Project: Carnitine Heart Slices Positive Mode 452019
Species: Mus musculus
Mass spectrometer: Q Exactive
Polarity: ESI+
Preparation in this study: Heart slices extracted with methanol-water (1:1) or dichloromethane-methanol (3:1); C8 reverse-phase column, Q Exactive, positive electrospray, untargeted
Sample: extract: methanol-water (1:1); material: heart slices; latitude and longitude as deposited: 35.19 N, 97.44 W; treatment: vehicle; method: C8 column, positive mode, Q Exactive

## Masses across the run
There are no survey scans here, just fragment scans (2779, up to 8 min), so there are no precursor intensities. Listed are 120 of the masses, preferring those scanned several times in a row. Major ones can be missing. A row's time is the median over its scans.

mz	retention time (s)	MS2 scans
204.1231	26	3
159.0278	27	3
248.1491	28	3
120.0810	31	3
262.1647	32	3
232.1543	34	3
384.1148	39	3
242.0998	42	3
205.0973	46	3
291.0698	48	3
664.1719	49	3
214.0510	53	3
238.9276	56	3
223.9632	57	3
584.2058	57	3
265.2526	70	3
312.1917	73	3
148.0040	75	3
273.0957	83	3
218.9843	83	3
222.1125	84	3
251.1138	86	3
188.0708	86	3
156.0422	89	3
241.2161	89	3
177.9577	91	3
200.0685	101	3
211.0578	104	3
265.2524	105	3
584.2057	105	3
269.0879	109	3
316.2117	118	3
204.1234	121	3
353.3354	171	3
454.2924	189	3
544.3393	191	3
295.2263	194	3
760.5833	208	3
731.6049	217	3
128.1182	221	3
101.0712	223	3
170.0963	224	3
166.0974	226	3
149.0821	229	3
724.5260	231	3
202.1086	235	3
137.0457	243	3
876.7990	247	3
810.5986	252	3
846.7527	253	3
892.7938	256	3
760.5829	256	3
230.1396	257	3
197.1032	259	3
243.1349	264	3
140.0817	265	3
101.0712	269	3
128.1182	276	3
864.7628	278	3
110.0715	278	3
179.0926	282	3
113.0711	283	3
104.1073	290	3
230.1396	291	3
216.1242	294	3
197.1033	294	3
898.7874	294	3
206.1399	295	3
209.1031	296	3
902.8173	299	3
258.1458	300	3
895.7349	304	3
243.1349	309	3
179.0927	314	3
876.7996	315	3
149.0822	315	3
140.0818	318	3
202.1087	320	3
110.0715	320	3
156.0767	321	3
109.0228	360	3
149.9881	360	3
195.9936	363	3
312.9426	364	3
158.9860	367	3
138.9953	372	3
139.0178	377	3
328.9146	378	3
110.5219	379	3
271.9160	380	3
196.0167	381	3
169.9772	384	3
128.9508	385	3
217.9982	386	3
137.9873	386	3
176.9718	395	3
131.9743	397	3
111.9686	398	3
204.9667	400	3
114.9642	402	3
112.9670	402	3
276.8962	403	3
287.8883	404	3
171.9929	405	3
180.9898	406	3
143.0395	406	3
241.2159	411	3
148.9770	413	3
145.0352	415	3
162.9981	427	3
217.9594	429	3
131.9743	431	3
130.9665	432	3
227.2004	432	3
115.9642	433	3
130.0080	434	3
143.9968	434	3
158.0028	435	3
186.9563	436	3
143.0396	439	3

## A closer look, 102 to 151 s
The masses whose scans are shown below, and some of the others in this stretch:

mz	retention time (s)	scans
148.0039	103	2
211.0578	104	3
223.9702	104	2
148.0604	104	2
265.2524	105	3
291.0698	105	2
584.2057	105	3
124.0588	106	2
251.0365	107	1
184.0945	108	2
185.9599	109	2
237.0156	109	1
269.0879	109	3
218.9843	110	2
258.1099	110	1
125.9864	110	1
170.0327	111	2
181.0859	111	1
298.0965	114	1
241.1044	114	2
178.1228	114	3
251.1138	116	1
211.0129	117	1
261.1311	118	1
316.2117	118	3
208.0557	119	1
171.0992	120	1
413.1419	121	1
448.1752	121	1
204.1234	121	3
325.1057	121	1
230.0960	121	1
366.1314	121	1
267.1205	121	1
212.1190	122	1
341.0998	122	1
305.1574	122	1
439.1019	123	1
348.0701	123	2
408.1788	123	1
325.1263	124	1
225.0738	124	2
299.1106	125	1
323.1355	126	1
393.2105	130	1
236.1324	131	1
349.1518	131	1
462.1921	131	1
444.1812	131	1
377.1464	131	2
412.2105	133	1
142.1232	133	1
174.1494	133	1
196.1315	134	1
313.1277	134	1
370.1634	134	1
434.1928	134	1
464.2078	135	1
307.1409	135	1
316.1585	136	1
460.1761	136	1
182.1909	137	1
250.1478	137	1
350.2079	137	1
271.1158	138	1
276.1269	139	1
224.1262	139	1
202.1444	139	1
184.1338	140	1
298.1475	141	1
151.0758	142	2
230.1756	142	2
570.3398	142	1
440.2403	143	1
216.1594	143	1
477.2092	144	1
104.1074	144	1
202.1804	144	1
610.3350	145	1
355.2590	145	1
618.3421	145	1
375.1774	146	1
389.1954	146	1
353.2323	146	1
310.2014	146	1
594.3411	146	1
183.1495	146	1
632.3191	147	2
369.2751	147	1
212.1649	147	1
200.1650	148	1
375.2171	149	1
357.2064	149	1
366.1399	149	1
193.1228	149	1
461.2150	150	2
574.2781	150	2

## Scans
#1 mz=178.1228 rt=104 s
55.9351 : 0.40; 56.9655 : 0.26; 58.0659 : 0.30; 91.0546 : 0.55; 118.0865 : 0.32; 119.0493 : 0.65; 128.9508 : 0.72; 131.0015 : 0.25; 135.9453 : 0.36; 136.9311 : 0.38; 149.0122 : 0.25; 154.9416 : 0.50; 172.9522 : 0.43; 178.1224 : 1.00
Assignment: Best ion formula, uncertain: C11H16NO+. Some main peaks are unassigned, so the spectrum may be mixed.

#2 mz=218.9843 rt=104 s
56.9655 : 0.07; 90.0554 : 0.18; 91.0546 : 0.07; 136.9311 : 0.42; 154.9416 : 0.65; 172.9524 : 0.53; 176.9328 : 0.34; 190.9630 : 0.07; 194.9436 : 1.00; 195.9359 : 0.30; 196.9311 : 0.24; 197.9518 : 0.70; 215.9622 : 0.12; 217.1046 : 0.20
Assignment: Reads as inorganic or metal-containing ion.

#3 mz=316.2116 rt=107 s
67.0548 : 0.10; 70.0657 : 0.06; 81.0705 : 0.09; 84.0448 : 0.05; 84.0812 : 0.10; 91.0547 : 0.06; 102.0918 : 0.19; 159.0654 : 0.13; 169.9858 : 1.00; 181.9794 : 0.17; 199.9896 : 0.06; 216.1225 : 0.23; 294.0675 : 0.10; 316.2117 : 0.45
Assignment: Best ion formula, uncertain: C16H30NO5+.

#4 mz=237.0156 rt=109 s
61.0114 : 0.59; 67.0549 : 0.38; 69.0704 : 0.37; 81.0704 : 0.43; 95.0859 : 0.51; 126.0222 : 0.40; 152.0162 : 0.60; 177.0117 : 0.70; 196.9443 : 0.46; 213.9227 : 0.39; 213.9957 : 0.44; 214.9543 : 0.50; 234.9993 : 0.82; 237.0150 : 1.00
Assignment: Best ion formula, uncertain: C10H9N2OS2+. A better scan would help confirm this.

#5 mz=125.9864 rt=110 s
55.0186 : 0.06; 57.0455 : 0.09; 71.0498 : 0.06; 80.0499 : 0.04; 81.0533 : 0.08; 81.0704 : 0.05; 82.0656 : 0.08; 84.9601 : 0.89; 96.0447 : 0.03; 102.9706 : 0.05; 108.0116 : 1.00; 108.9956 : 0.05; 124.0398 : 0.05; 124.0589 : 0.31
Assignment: Unknown.

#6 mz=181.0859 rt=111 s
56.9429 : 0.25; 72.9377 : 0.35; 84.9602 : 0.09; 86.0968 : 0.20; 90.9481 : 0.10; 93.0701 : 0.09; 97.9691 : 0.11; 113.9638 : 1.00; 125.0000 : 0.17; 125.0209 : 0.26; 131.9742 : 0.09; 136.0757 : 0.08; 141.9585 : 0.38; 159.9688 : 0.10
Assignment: Low-mass fragments fit 93.0701 C7H9+.

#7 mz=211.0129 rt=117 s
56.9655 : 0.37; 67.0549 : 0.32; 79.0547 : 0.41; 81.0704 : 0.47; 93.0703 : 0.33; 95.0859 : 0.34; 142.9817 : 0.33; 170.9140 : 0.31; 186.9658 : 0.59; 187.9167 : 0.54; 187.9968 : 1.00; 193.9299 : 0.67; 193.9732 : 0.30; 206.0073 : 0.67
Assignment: Unassigned.

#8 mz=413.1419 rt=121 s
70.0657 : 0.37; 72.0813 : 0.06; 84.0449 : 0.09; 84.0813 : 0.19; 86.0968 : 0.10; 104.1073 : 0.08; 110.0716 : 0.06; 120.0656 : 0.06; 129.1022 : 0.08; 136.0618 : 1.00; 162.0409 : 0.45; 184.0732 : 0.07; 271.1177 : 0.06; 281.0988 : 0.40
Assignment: Tentatively N6-Threonylcarbamoyladenosine, CC(O)C(NC(=O)Nc1ncnc2c1ncn2C1OC(CO)C(O)C1O)C(=O)O (C15H20N6O8, [M+H]+). A better scan would help confirm this.
Peak assignments: 129.1022: C6H13N2O+ | 120.0656: C4H10NO3+ | 110.0716: C5H8N3+ | 104.1073: C5H14NO+ | 86.0968: C5H12N+ | 84.0813: C5H10N+ | 84.0449: C4H6NO+ | 72.0813: C4H10N+ | 70.0657: C4H8N+
Candidates for C15H20N6O8 [M+H]+, with the chance of each: 60% N6-Threonylcarbamoyladenosine, CC(O)C(NC(=O)Nc1ncnc2c1ncn2C1OC(CO)C(O)C1O)C(=O)O | 40% not listed

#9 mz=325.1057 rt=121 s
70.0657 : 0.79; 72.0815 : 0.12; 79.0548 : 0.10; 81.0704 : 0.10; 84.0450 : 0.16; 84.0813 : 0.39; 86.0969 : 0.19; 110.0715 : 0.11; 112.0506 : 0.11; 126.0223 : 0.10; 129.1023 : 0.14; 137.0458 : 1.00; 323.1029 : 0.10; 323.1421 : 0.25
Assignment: Low-mass fragments fit 112.0506 C4H6N3O+, 110.0715 C5H8N3+, 86.0969 C5H12N+, 84.0813 C5H10N+, 84.0450 C4H6NO+, 81.0704 C6H9+, 79.0548 C6H7+, 72.0815 C4H10N+, 70.0657 C4H8N+. Possible markers: 84.0813 (lysine or pipecolate immonium), 84.0450 (glutamate or glutamine fragment), 70.0657 (proline immonium).

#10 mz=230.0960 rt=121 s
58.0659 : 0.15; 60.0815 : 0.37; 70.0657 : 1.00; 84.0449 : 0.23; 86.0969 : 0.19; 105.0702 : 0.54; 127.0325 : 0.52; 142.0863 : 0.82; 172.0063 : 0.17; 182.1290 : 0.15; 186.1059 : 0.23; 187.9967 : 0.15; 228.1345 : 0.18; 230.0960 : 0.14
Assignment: Best ion formula, uncertain: C9H16N3O2S+. The call may need more than this one scan.
Peak assignments: 230.0960: C9H16N3O2S+ precursor | 186.1059: C8H16N3S+ (loss of CO2) | 182.1290: C9H16N3O+ (loss of OS) | 142.0863: C7H12NO2+ (loss of C2H4N2S) | 127.0325: C5H7N2S+ | 105.0702: C8H9+ | 86.0969: C5H12N+ | 84.0449: C4H6NO+ | 70.0657: C4H8N+ | 60.0815: C3H10N+ | 58.0659: C3H8N+

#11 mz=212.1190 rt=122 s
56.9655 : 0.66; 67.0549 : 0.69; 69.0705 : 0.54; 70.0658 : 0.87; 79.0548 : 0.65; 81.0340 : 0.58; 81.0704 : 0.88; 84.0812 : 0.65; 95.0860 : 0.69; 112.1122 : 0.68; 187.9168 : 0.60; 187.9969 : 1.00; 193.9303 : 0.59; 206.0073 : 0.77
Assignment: Low-mass fragments fit 112.1122 C7H14N+, 95.0860 C7H11+, 84.0812 C5H10N+, 81.0704 C6H9+, 79.0548 C6H7+, 70.0658 C4H8N+, 69.0705 C5H9+, 67.0549 C5H7+. Possible markers: 84.0812 (lysine or pipecolate immonium), 70.0658 (proline immonium).

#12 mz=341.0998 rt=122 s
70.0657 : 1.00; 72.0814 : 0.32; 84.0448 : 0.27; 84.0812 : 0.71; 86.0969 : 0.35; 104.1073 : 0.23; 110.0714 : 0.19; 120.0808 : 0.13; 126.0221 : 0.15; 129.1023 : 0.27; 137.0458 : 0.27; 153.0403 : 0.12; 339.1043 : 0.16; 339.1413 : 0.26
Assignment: Low-mass fragments fit 120.0808 C8H10N+, 110.0714 C5H8N3+, 104.1073 C5H14NO+, 86.0969 C5H12N+, 84.0812 C5H10N+, 84.0448 C4H6NO+, 72.0814 C4H10N+, 70.0657 C4H8N+. Possible markers: 110.0714 (histidine immonium), 104.1073 (choline), 84.0812 (lysine or pipecolate immonium).

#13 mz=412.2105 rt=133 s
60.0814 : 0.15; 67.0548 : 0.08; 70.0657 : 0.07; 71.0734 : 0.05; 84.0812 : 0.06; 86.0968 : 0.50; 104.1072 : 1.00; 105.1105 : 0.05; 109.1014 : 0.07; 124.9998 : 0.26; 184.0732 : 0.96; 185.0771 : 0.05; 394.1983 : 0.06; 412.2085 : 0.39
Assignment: Tentatively the lipid LPC 9:1;O (C17H34NO8P, [M+H]+).
Peak assignments: 412.2085: C17H35NO8P+ precursor | 394.1983: C17H33NO7P+ (loss of H2O) | 184.0732: C5H15NO4P+ | 124.9998: C2H6O4P+ | 109.1014: C8H13+ | 104.1072: C5H14NO+ | 86.0968: C5H12N+ | 84.0812: C5H10N+ | 70.0657: C4H8N+ | 67.0548: C5H7+ | 60.0814: C3H10N+

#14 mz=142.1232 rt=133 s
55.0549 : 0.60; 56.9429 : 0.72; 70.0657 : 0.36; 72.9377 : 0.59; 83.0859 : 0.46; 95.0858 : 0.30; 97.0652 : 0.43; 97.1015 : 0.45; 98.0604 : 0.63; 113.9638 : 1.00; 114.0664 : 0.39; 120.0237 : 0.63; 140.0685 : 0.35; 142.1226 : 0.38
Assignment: Best ion formula, uncertain: C8H16NO+. May be an in-source fragment.
Peak assignments: 142.1226: C8H16NO+ precursor | 98.0604: C5H8NO+ (loss of C3H8) | 97.1015: C7H13+ (loss of CH3NO) | 97.0652: C6H9O+ (loss of C2H7N) | 95.0858: C7H11+ (loss of CH5NO) | 83.0859: C6H11+ (loss of C2H5NO) | 70.0657: C4H8N+ (loss of C4H8O) | 55.0549: C4H7+ (loss of C4H9NO)

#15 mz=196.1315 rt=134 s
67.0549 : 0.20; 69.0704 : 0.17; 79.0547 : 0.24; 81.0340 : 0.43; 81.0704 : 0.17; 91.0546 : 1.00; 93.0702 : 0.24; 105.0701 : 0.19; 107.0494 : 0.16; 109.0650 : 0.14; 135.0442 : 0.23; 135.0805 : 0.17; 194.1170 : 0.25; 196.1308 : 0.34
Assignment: Best ion formula, uncertain: C9H19NNaO2+. Another ion of the same compound would help confirm this.
Peak assignments: 196.1308: C9H19NNaO2+ precursor | 109.0650: C7H9O+ | 105.0701: C8H9+ | 93.0702: C7H9+ | 91.0546: C7H7+ | 81.0704: C6H9+ | 81.0340: C5H5O+ | 79.0547: C6H7+ | 69.0704: C5H9+ | 67.0549: C5H7+

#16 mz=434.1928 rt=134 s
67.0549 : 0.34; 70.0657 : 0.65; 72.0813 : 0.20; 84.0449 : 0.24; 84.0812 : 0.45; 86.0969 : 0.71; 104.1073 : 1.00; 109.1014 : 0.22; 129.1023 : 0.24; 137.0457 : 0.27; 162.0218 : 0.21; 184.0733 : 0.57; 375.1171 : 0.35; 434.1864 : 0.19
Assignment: Elutes with scan 13, and the two masses fit one molecule, C17H34NO8P, as [M+H]+ there and [M+Na]+ here. Without that clue: Low-mass fragments fit 109.1014 C8H13+, 104.1073 C5H14NO+, 86.0969 C5H12N+, 84.0812 C5H10N+, 84.0449 C4H6NO+, 72.0813 C4H10N+, 70.0657 C4H8N+, 67.0549 C5H7+. Possible markers: 104.1073 (choline), 84.0812 (lysine or pipecolate immonium), 84.0449 (glutamate or glutamine fragment).

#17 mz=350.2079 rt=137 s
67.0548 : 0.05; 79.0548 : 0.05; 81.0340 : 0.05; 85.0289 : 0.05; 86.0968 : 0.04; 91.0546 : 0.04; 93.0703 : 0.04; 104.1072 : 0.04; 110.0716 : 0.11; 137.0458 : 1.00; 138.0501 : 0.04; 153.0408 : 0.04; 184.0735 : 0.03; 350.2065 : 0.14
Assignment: Low-mass fragments fit 110.0716 C5H8N3+, 81.0340 C5H5O+, 79.0548 C6H7+.

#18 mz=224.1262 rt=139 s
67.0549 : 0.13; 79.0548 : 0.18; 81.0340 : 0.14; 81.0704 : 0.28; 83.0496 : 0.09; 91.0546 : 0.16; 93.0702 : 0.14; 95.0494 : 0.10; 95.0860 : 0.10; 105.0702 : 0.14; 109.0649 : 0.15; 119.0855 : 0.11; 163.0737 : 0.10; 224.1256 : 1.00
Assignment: Best ion formula, uncertain: C10H19NNaO3+. Another ion of the same compound would help confirm this.
Peak assignments: 224.1256: C10H19NNaO3+ precursor | 163.0737: C8H12NaO2+ (loss of C2H7NO) | 119.0855: C9H11+ | 109.0649: C7H9O+ | 105.0702: C8H9+ | 95.0860: C7H11+ | 95.0494: C6H7O+ | 93.0702: C7H9+ | 91.0546: C7H7+ | 83.0496: C5H7O+ | 81.0704: C6H9+ | 81.0340: C5H5O+ | 79.0548: C6H7+ | 67.0549: C5H7+

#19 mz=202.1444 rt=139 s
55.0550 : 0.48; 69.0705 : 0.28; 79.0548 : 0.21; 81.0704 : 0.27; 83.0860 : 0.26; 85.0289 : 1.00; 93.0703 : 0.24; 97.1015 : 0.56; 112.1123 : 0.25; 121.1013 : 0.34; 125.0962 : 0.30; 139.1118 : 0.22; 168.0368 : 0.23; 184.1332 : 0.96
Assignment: Best ion formula, uncertain: C10H20NO3+.
Peak assignments: 184.1332: C10H18NO2+ (loss of H2O) | 139.1118: C9H15O+ (loss of CH5NO2) | 125.0962: C8H13O+ (loss of C2H7NO2) | 121.1013: C9H13+ | 112.1123: C7H14N+ (loss of C3H6O3) | 97.1015: C7H13+ | 93.0703: C7H9+ | 85.0289: C4H5O2+ | 83.0860: C6H11+ | 81.0704: C6H9+ | 79.0548: C6H7+ | 69.0705: C5H9+ | 55.0550: C4H7+

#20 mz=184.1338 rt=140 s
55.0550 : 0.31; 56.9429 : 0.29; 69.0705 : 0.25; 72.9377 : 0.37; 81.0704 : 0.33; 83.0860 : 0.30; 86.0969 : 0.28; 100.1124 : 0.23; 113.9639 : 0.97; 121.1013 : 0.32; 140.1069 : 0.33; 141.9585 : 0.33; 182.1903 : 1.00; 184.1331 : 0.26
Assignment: Best ion formula, uncertain: C10H18NO2+.
Peak assignments: 184.1331: C10H18NO2+ precursor | 140.1069: C8H14NO+ (loss of C2H4O) | 121.1013: C9H13+ (loss of CH5NO2) | 100.1124: C6H14N+ (loss of C4H4O2) | 86.0969: C5H12N+ (loss of C5H6O2) | 83.0860: C6H11+ | 81.0704: C6H9+ | 69.0705: C5H9+ | 55.0550: C4H7+

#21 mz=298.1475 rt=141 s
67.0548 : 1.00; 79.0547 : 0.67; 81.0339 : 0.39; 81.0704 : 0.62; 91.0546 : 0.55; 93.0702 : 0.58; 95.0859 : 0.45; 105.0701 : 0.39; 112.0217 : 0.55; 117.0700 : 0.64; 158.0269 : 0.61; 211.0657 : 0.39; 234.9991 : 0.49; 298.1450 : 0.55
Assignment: Ranked ion formulas (unconfirmed): C15H24NO3S+, score 0.79. Top candidate: [M+H]+ of C15H23NO3S. Under C15H24NO3S+: fragments: 158.0269 C6H8NO2S+, 117.0700 C9H9+, 112.0217 C5H6NS+, 105.0701 C8H9+, 95.0859 C7H11+, 93.0702 C7H9+, 91.0546 C7H7+, 81.0704 C6H9+, 81.0339 C5H5O+, 79.0547 C6H7+, 67.0548 C5H7+.

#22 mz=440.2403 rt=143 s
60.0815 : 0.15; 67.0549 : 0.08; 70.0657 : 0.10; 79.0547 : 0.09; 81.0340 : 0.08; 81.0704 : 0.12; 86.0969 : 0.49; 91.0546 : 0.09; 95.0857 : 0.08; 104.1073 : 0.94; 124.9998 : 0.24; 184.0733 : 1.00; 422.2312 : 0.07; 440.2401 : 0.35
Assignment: Tentatively the lipid PC 11:0 (C19H38NO8P, [M+H]+).
Peak assignments: 440.2401: C19H39NO8P+ precursor | 422.2312: C19H37NO7P+ (loss of H2O) | 184.0733: C5H15NO4P+ | 124.9998: C2H6O4P+ | 104.1073: C5H14NO+ | 95.0857: C7H11+ | 91.0546: C7H7+ | 86.0969: C5H12N+ | 81.0704: C6H9+ | 81.0340: C5H5O+ | 79.0547: C6H7+ | 70.0657: C4H8N+ | 67.0549: C5H7+ | 60.0815: C3H10N+

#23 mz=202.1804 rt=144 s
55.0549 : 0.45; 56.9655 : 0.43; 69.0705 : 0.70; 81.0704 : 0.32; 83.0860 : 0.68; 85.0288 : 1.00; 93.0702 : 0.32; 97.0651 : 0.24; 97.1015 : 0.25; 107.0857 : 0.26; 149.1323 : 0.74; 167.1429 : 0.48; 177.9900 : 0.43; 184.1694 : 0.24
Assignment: Ion formula C11H24NO2+; adduct and structure open.
Peak assignments: 184.1694: C11H22NO+ (loss of H2O) | 167.1429: C11H19O+ (loss of H2O + NH3) | 149.1323: C11H17+ (loss of 2 H2O + NH3) | 107.0857: C8H11+ | 97.1015: C7H13+ | 97.0651: C6H9O+ | 93.0702: C7H9+ | 85.0288: C4H5O2+ | 83.0860: C6H11+ | 81.0704: C6H9+ | 69.0705: C5H9+ | 55.0549: C4H7+

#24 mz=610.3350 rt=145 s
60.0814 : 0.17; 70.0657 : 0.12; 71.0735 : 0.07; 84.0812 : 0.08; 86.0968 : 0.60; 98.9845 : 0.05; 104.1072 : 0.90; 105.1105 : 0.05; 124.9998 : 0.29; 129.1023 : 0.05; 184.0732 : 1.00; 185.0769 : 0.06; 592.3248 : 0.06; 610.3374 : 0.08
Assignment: C28H53NO11P+; most likely C28H52NO11P as [M+H]+. No structure assigned.
Peak assignments: 610.3374: C28H53NO11P+ precursor | 592.3248: C28H51NO10P+ (loss of H2O) | 184.0732: C5H15NO4P+ | 124.9998: C2H6O4P+ | 104.1072: C5H14NO+ | 98.9845: H4O4P+ | 86.0968: C5H12N+ | 84.0812: C5H10N+ | 70.0657: C4H8N+ | 60.0814: C3H10N+
Candidates for C28H52NO11P [M+H]+, with the chance of each: 20% CCCCCC(O)C=CC1OC(O)CC(O)C1CC=CCCCC(=O)OC(CO)COP(=O)([O-])OCC[N+](C)(C)C (in silico) | 80% not listed

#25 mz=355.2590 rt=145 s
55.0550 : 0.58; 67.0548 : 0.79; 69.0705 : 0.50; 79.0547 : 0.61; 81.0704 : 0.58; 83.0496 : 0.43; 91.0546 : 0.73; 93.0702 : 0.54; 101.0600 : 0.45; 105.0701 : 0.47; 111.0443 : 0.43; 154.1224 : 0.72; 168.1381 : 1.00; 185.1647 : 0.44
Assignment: Best ion formula, uncertain: C19H35N2O4+.
Peak assignments: 185.1647: C10H21N2O+ | 168.1381: C10H18NO+ | 154.1224: C9H16NO+ | 111.0443: C6H7O2+ | 105.0701: C8H9+ | 101.0600: C5H9O2+ | 93.0702: C7H9+ | 91.0546: C7H7+ | 83.0496: C5H7O+ | 81.0704: C6H9+ | 79.0547: C6H7+ | 69.0705: C5H9+ | 67.0548: C5H7+ | 55.0550: C4H7+

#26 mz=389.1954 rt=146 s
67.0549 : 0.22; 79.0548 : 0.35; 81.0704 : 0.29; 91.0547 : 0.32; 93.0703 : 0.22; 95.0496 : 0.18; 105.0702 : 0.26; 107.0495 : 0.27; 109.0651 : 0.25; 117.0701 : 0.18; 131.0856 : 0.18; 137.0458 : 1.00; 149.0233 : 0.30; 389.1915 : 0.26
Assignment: Ion formula C22H29O6+; adduct and structure open.
Peak assignments: 149.0233: C8H5O3+ | 137.0458: C4H9O5+ | 131.0856: C10H11+ | 117.0701: C9H9+ | 109.0651: C7H9O+ | 107.0495: C7H7O+ | 105.0702: C8H9+ | 95.0496: C6H7O+ | 93.0703: C7H9+ | 91.0547: C7H7+ | 81.0704: C6H9+ | 79.0548: C6H7+ | 67.0549: C5H7+

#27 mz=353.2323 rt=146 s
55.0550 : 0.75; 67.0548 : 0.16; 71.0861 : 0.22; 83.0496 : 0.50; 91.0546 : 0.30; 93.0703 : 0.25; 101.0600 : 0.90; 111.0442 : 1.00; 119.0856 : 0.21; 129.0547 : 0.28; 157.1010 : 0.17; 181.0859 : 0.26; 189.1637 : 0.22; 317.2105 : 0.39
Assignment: Ion formula C20H33O5+; adduct and structure open.
Peak assignments: 317.2105: C20H29O3+ (loss of 2 H2O) | 189.1637: C14H21+ | 181.0859: C10H13O3+ | 157.1010: C12H13+ | 129.0547: C6H9O3+ | 119.0856: C9H11+ | 111.0442: C6H7O2+ | 101.0600: C5H9O2+ | 93.0703: C7H9+ | 91.0546: C7H7+ | 83.0496: C5H7O+ | 71.0861: C5H11+ | 67.0548: C5H7+ | 55.0550: C4H7+

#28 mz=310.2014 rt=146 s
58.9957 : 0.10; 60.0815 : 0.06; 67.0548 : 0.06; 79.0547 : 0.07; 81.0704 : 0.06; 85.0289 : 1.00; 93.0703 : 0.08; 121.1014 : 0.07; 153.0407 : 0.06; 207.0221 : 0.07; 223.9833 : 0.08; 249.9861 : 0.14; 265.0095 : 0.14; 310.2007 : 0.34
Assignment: [M+H]+ of CAR 10:3, C17H27NO4 (rule-based lipid annotation).
Peak assignments: 310.2007: C17H28NO4+ precursor | 121.1014: C9H13+ | 93.0703: C7H9+ | 85.0289: C4H5O2+ | 81.0704: C6H9+ | 79.0547: C6H7+ | 67.0548: C5H7+ | 60.0815: C3H10N+

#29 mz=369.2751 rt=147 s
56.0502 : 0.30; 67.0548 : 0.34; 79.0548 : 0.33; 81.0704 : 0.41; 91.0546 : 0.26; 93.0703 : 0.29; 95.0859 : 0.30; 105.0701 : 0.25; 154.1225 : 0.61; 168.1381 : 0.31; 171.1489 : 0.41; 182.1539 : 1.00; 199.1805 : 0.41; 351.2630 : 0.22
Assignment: C20H37N2O4+ fits the precursor's mass; [M+H]+ of C20H36N2O4. Structure not assigned.
Peak assignments: 199.1805: C11H23N2O+ | 182.1539: C11H20NO+ | 171.1489: C9H19N2O+ | 168.1381: C10H18NO+ | 154.1225: C9H16NO+ | 105.0701: C8H9+ | 95.0859: C7H11+ | 93.0703: C7H9+ | 91.0546: C7H7+ | 81.0704: C6H9+ | 79.0548: C6H7+ | 67.0548: C5H7+ | 56.0502: C3H6N+

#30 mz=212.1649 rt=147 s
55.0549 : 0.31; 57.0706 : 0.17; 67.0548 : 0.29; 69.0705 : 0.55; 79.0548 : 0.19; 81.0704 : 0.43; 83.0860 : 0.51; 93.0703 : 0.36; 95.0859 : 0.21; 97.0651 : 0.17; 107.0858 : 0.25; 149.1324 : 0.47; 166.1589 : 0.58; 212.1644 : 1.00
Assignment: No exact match. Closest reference: Dodecanedioic acid, O=C(O)CCCCCCCCCCC(=O)O ([M+H-H2O]+ 213.1485), shifted by -0.9840 (+HN -O). That gives C12H22NO2+. Suggests O replaced by NH (such as acid to amide). The link is tentative.
Peak assignments: 212.1644: C12H22NO2+ precursor | 166.1589: C11H20N+ (loss of CH2O2) | 149.1324: C11H17+ (loss of CH5NO2) | 107.0858: C8H11+ | 97.0651: C6H9O+ | 95.0859: C7H11+ | 93.0703: C7H9+ | 83.0860: C6H11+ | 81.0704: C6H9+ | 79.0548: C6H7+ | 69.0705: C5H9+ | 67.0548: C5H7+ | 57.0706: C4H9+ | 55.0549: C4H7+

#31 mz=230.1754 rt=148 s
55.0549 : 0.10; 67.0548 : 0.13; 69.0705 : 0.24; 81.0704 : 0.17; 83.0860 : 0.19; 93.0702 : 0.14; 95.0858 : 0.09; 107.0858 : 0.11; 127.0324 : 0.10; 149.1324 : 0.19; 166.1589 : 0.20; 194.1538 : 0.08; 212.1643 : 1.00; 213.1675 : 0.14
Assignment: C12H24NO3+; most likely C12H23NO3 as [M+H]+. No structure assigned.
Peak assignments: 212.1643: C12H22NO2+ (loss of H2O) | 194.1538: C12H20NO+ (loss of 2 H2O) | 166.1589: C11H20N+ (loss of CH2O2 + H2O) | 149.1324: C11H17+ | 107.0858: C8H11+ | 95.0858: C7H11+ | 93.0702: C7H9+ | 83.0860: C6H11+ | 81.0704: C6H9+ | 69.0705: C5H9+ | 67.0548: C5H7+ | 55.0549: C4H7+

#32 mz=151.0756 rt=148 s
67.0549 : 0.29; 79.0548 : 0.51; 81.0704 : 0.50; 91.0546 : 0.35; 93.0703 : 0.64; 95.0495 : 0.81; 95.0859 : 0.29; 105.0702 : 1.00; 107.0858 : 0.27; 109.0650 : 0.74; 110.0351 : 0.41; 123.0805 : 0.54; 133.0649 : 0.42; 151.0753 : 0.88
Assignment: Ion formula C9H11O2+; adduct and structure open.
Peak assignments: 151.0753: C9H11O2+ precursor | 133.0649: C9H9O+ (loss of H2O) | 123.0805: C8H11O+ (loss of CO) | 109.0650: C7H9O+ (loss of C2H2O) | 107.0858: C8H11+ (loss of CO2) | 105.0702: C8H9+ (loss of CH2O2) | 95.0859: C7H11+ (loss of C2O2) | 95.0495: C6H7O+ (loss of C3H4O) | 93.0703: C7H9+ (loss of C2H2O2) | 91.0546: C7H7+ (loss of C2H4O2) | 81.0704: C6H9+ (loss of C3H2O2) | 79.0548: C6H7+ (loss of C3H4O2) | 67.0549: C5H7+ (loss of C4H4O2)

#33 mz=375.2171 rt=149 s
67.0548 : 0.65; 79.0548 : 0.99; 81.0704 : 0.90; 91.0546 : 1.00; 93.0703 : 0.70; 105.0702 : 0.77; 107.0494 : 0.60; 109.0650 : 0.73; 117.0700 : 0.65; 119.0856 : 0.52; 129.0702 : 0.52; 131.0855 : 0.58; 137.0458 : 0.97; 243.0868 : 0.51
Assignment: Ion formula C22H31O5+; adduct and structure open.
Peak assignments: 137.0458: C4H9O5+ | 131.0855: C10H11+ | 129.0702: C10H9+ | 119.0856: C9H11+ | 117.0700: C9H9+ | 109.0650: C7H9O+ | 107.0494: C7H7O+ | 105.0702: C8H9+ | 93.0703: C7H9+ | 91.0546: C7H7+ | 81.0704: C6H9+ | 79.0548: C6H7+ | 67.0548: C5H7+

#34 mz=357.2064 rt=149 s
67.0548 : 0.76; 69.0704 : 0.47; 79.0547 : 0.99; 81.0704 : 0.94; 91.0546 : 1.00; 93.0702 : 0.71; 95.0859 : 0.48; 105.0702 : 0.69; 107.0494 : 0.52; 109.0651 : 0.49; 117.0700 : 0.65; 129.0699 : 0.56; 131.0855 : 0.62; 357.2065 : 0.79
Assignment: Ion formula C22H29O4+; adduct and structure open.
Peak assignments: 357.2065: C22H29O4+ precursor | 131.0855: C10H11+ | 129.0699: C10H9+ | 117.0700: C9H9+ | 109.0651: C7H9O+ | 107.0494: C7H7O+ | 105.0702: C8H9+ | 95.0859: C7H11+ | 93.0702: C7H9+ | 91.0546: C7H7+ | 81.0704: C6H9+ | 79.0547: C6H7+ | 69.0704: C5H9+ | 67.0548: C5H7+

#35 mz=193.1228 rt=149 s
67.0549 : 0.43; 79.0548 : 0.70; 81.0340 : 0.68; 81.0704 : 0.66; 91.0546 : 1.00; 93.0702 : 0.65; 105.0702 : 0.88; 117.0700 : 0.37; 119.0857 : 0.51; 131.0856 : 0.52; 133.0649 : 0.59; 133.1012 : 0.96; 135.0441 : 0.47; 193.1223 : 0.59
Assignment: Ion formula C12H17O2+; adduct and structure open.
Peak assignments: 193.1223: C12H17O2+ precursor | 135.0441: C8H7O2+ (loss of C4H10) | 133.1012: C10H13+ (loss of C2H4O2) | 133.0649: C9H9O+ (loss of C3H8O) | 131.0856: C10H11+ (loss of C2H6O2) | 119.0857: C9H11+ (loss of C3H6O2) | 117.0700: C9H9+ (loss of C3H8O2) | 105.0702: C8H9+ (loss of C4H8O2) | 93.0702: C7H9+ | 91.0546: C7H7+ | 81.0704: C6H9+ | 81.0340: C5H5O+ | 79.0548: C6H7+ | 67.0549: C5H7+

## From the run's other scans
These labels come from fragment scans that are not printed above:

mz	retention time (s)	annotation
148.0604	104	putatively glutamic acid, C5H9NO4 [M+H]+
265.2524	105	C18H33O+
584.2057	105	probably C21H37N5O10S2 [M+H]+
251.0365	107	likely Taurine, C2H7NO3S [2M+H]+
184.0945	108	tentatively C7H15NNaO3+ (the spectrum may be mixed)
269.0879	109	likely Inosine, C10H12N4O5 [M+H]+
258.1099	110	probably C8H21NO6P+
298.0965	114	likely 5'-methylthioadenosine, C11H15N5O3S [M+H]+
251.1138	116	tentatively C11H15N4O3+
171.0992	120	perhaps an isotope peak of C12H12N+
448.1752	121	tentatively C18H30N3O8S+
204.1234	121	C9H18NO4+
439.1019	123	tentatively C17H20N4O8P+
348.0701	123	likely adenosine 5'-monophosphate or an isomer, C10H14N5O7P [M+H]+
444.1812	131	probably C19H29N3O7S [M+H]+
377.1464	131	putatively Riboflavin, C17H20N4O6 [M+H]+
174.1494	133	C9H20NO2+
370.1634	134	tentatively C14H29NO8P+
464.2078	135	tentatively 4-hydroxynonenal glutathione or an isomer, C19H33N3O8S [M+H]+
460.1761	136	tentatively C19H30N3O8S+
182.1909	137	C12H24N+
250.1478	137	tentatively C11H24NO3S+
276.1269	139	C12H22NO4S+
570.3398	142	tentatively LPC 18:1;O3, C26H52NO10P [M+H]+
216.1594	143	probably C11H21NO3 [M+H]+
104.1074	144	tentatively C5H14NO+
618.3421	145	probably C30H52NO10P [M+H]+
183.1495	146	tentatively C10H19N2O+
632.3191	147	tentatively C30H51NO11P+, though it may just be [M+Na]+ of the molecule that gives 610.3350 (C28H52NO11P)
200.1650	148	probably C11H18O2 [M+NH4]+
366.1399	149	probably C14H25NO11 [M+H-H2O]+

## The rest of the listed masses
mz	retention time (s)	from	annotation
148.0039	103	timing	probably [M+Na]+ of the molecule that gives 251.0365 (likely Taurine)
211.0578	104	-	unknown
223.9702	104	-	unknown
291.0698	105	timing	probably [M+Na]+ of the molecule that gives 269.0879 (likely Inosine)
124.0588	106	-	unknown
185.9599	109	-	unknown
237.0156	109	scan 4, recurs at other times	tentatively C10H9N2OS2+ (perhaps background, or a peak's tail)
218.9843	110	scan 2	probably an inorganic or metal-containing ion
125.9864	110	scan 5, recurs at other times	unknown (perhaps background, or a peak's tail)
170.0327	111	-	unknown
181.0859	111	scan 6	unknown
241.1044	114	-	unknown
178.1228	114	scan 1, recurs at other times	tentatively C11H16NO+ (the spectrum may be mixed) (perhaps background, or a peak's tail)
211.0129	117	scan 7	unknown
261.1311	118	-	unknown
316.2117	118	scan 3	tentatively C16H30NO5+
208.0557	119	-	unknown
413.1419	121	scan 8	tentatively N6-Threonylcarbamoyladenosine, C15H20N6O8 [M+H]+
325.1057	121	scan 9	unknown
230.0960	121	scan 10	tentatively C9H16N3O2S+
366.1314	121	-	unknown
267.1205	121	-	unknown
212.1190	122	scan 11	unknown
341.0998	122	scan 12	unknown
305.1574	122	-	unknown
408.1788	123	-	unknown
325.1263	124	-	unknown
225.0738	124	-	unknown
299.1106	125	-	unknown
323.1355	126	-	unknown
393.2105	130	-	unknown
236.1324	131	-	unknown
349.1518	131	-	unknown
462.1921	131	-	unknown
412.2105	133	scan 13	tentatively LPC 9:1;O, C17H34NO8P [M+H]+
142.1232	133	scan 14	tentatively C8H16NO+
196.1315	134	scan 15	tentatively C9H19NNaO2+
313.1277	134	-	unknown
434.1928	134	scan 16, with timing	probably [M+Na]+ of the molecule that gives 412.2105 (tentatively LPC 9:1;O)
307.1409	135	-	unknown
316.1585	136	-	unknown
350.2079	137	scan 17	unknown
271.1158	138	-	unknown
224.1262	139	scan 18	tentatively C10H19NNaO3+
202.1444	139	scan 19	tentatively C10H20NO3+
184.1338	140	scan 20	tentatively C10H18NO2+
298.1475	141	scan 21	unknown
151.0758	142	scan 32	C9H11O2+
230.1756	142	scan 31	probably C12H23NO3 [M+H]+
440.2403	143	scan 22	tentatively PC 11:0, C19H38NO8P [M+H]+
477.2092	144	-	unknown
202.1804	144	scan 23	C11H24NO2+
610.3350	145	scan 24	probably C28H52NO11P [M+H]+
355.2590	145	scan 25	tentatively C19H35N2O4+
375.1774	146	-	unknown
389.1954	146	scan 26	C22H29O6+
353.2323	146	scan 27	C20H33O5+
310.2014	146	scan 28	CAR 10:3, C17H27NO4 [M+H]+
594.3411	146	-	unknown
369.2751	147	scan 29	probably C20H36N2O4 [M+H]+
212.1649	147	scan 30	C12H22NO2+
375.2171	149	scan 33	C22H31O5+
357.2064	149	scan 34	C22H29O4+
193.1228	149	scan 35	C12H17O2+
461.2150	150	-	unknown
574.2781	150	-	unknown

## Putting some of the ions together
- At 107 s, 2 masses probably come from one molecule, likely Taurine (C2H7NO3S): 251.0365 [2M+H]+ and 148.0039 [M+Na]+.
- At 109 s, 2 masses probably come from one molecule, likely Inosine (C10H12N4O5): 269.0879 [M+H]+ and 291.0698 [M+Na]+.
- At 133 s, 2 masses probably come from one molecule, tentatively LPC 9:1;O (C17H34NO8P): 412.2105 [M+H]+ and 434.1928 [M+Na]+.